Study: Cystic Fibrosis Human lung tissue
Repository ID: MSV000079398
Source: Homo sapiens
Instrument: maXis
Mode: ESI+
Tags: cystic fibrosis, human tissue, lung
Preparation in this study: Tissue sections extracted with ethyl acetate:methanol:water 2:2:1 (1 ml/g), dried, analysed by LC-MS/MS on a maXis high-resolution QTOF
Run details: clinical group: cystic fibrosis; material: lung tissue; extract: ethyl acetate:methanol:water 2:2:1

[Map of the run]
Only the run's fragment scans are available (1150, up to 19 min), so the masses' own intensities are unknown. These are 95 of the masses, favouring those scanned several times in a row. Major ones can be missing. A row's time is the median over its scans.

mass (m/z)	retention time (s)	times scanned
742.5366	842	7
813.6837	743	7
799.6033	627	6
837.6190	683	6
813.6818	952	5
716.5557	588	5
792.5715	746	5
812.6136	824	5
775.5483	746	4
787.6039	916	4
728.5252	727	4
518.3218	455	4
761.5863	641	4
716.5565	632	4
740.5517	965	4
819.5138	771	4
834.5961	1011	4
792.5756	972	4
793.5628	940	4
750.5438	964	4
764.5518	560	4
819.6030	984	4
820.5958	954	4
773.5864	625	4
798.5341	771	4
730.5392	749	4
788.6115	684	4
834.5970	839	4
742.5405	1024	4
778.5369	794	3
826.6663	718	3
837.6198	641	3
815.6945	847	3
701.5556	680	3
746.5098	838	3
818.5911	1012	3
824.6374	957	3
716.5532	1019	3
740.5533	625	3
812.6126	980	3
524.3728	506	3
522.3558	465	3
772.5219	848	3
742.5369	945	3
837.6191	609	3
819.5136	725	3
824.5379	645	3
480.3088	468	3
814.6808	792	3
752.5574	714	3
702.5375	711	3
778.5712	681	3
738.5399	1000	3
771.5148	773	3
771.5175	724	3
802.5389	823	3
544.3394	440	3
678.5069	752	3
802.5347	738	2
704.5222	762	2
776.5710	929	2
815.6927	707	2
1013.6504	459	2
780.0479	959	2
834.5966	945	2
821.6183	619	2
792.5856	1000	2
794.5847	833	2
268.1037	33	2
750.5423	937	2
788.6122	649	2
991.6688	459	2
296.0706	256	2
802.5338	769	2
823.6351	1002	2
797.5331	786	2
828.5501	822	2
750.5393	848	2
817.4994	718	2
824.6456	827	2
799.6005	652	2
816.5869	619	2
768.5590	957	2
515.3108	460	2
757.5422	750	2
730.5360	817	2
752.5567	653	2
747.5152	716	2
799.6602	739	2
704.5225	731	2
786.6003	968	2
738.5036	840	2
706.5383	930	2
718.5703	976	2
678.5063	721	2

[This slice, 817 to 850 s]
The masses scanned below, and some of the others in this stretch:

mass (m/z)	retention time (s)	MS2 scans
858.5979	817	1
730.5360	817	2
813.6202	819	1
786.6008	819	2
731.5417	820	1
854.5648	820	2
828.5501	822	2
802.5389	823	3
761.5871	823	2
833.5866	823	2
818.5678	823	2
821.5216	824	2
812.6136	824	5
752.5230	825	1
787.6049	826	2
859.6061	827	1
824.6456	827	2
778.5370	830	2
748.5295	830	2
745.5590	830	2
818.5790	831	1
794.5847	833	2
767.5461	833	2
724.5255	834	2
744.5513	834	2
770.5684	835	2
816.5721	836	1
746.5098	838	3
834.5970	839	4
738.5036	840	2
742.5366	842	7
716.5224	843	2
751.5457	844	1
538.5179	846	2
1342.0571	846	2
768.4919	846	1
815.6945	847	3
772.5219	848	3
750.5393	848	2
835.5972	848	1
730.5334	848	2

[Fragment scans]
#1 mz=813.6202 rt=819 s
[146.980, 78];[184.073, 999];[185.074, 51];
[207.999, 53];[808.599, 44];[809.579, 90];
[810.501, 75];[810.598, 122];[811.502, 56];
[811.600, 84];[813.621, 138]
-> Lipid PC 38:3 (C46H86NO8P, [M+H]+); chains and positions are not fixed. What was isolated is the M+1 isotope of that ion.

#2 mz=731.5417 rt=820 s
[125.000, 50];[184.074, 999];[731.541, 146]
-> Best ion formula, uncertain: C40H77NO8P+. What was isolated is the M+1 isotope of that ion.

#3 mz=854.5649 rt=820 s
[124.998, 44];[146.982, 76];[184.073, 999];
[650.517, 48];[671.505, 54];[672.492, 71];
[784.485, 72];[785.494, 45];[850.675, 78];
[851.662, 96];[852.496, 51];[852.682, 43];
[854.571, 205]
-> Composition C48H82NNaO8P+; not identified further. Class: Glycerophospholipids. This scan alone may not settle the call.
Assigned peaks:
  854.571 C48H82NNaO8P+ (precursor)
  784.485 C43H72NNaO8P+ (C5H10 lost)
  650.517 C42H68NO4+

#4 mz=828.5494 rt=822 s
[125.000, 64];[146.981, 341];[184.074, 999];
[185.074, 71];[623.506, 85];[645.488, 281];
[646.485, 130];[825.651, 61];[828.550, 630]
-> Best ion formula, uncertain: C46H80NNaO8P+.
Assigned peaks:
  828.550 C46H80NNaO8P+ (precursor)
  623.506 C41H67O4+

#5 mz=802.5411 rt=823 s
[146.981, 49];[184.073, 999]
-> Best ion formula, uncertain: C44H78NNaO8P+. Class: Glycerophospholipids.

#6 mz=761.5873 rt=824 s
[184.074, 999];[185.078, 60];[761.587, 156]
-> Likely the lipid PC 34:1 (C42H82NO8P, [M+H]+). What was isolated is the M+1 isotope of that ion.

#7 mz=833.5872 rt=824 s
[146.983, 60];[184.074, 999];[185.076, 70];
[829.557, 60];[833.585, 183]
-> Likely the lipid PC 40:7 (C48H82NO8P, [M+H]+). What was isolated is the M+1 isotope of that ion.

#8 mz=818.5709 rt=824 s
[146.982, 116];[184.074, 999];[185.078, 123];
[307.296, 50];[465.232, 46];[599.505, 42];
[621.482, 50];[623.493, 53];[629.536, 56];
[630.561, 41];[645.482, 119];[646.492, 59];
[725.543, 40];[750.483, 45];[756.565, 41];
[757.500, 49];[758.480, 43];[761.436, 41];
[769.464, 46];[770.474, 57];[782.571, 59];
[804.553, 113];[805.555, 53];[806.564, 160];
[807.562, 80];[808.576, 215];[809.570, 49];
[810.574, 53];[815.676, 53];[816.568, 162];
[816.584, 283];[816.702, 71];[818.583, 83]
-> Best ion formula, uncertain: C47H81NO8P+.
Assigned peaks:
  804.553 C46H79NO8P+ (CH2 lost)
  756.565 C46H79NO5P+ (CH2O3 lost)
  725.543 C42H78O7P+ (C5H3NO lost)
  646.492 C39H69NO4P+
  645.482 C36H70O7P+
  599.505 C39H67O4+

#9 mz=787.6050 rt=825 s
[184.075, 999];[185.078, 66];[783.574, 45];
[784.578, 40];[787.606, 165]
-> Composition C44H85NO8P+; not identified further. Class: Glycerophospholipids. What was isolated is the M+1 isotope of that ion.

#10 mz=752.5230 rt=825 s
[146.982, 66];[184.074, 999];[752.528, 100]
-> Best ion formula, uncertain: C42H75NO8P+. This spectrum alone may not be enough to confirm it.

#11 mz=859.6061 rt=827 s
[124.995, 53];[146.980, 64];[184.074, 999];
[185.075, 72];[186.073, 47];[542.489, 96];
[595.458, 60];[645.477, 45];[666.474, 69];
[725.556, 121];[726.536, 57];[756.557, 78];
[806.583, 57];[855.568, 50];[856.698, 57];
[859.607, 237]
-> Tentatively the lipid PC 42:8 (C50H84NO8P, [M+H]+). What was isolated is the M+1 isotope of that ion.

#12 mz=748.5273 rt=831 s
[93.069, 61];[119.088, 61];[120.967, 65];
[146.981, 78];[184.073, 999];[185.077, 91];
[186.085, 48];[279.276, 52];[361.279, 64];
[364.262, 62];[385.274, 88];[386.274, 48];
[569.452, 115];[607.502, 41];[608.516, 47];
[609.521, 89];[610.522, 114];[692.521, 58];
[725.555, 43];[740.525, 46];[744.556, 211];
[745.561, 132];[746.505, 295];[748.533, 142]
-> Best ion formula, uncertain: C43H75NO7P+.
Assigned peaks:
  748.533 C43H75NO7P+ (precursor)
  609.521 C41H69O3+
  608.516 C37H71NO3P+
  120.967 C2H2O4P+
  93.069 C7H9+

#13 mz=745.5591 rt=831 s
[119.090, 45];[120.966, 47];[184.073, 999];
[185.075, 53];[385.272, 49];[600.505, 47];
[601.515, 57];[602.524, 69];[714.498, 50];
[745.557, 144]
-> Best ion formula, uncertain: C41H79NO8P+.

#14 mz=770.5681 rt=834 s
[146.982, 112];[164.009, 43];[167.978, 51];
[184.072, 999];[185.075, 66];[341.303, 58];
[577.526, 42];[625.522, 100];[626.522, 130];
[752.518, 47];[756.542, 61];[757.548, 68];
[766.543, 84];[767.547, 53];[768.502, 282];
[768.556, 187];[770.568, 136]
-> Best ion formula, uncertain: C43H81NO8P+.
Assigned peaks:
  770.568 C43H81NO8P+ (precursor)
  626.522 C37H73NO4P+
  625.522 C41H69O4+
  341.303 C21H41O3+
  164.009 C4H7NO4P+

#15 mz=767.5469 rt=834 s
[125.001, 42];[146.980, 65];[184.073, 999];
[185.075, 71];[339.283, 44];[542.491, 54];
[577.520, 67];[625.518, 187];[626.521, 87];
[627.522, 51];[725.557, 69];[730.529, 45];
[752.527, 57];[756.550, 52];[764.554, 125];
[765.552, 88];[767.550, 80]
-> Best ion formula, uncertain: C43H77NO8P+. What was isolated is the M+1 isotope of that ion.

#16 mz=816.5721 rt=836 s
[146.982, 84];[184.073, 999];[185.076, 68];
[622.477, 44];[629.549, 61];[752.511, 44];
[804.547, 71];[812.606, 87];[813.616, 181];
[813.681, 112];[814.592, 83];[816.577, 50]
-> Tentatively the lipid PC 36:3;O2 (C44H82NO10P, [M+H]+).
Assigned peaks:
  816.577 C44H83NO10P+ (precursor)
  629.549 C41H73O4+
  622.477 C33H69NO7P+

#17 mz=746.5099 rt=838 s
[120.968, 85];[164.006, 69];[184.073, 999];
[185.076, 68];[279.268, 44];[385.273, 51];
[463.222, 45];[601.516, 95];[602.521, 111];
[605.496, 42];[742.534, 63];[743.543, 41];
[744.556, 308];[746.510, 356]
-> Best ion formula, uncertain: C43H73NO7P+. This scan alone may not settle the call.
Assigned peaks:
  746.510 C43H73NO7P+ (precursor)
  605.496 C41H65O3+
  463.222 C25H36O6P+
  279.268 C19H35O+
  120.968 C2H2O4P+

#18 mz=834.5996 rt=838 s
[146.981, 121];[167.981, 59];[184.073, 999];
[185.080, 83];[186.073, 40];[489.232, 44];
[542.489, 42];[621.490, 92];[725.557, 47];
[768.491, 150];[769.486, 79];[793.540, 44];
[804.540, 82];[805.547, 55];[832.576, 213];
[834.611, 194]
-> Likely the lipid PC 40:6 (C48H84NO8P, [M+H]+).

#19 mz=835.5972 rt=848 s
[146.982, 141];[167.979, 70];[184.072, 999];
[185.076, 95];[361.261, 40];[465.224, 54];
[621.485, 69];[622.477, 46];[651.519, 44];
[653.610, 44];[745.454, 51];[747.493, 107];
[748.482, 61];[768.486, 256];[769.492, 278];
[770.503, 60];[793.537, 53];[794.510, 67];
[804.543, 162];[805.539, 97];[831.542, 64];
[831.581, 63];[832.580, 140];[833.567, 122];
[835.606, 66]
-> Best ion formula, uncertain: C47H84N2O8P+. Another ion of the same compound would help confirm this.
Assigned peaks:
  747.493 C43H72O8P+ (C4H12N2 lost)

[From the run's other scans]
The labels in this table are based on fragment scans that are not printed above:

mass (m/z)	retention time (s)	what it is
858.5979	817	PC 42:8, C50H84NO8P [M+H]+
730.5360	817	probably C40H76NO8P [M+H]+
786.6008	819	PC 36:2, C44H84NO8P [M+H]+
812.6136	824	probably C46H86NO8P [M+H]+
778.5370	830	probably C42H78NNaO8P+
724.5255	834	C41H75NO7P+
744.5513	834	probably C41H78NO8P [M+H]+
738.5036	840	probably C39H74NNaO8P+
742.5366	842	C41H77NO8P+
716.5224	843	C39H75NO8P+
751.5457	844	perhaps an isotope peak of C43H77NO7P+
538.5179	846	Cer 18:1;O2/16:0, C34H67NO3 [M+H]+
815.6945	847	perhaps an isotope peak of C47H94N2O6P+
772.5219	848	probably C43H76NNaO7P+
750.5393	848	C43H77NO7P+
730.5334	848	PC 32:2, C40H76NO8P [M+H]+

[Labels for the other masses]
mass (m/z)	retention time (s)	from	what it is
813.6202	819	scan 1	perhaps an isotope peak of C46H87NO8P+
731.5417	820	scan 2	perhaps an isotope peak of C40H77NO8P+
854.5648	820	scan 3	probably C48H82NNaO8P+
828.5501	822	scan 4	tentatively C46H80NNaO8P+
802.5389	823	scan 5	tentatively C44H78NNaO8P+
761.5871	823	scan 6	perhaps an isotope peak of C42H83NO8P+
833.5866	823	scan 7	perhaps an isotope peak of C48H83NO8P+
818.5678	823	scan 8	tentatively C47H81NO8P+
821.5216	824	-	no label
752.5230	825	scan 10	tentatively C42H75NO8P+
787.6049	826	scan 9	perhaps an isotope peak of C44H85NO8P+
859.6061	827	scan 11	perhaps an isotope peak of C50H85NO8P+
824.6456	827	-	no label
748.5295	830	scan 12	tentatively C43H75NO7P+
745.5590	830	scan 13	perhaps an isotope peak of C41H79NO8P+
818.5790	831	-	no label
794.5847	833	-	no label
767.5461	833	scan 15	perhaps an isotope peak of C43H77NO8P+
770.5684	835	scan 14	tentatively C43H81NO8P+
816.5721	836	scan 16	tentatively PC 36:3;O2, C44H82NO10P [M+H]+
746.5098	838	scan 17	tentatively C43H73NO7P+
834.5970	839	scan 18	likely PC 40:6, C48H84NO8P [M+H]+
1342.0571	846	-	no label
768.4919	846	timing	probably [M+K]+ of the molecule that gives 730.5334 (PC 32:2)
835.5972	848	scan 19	tentatively C47H84N2O8P+

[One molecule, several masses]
- At 848 s, 2 masses probably come from one molecule, PC 32:2 (C40H76NO8P): 730.5334 [M+H]+ and 768.4919 [M+K]+.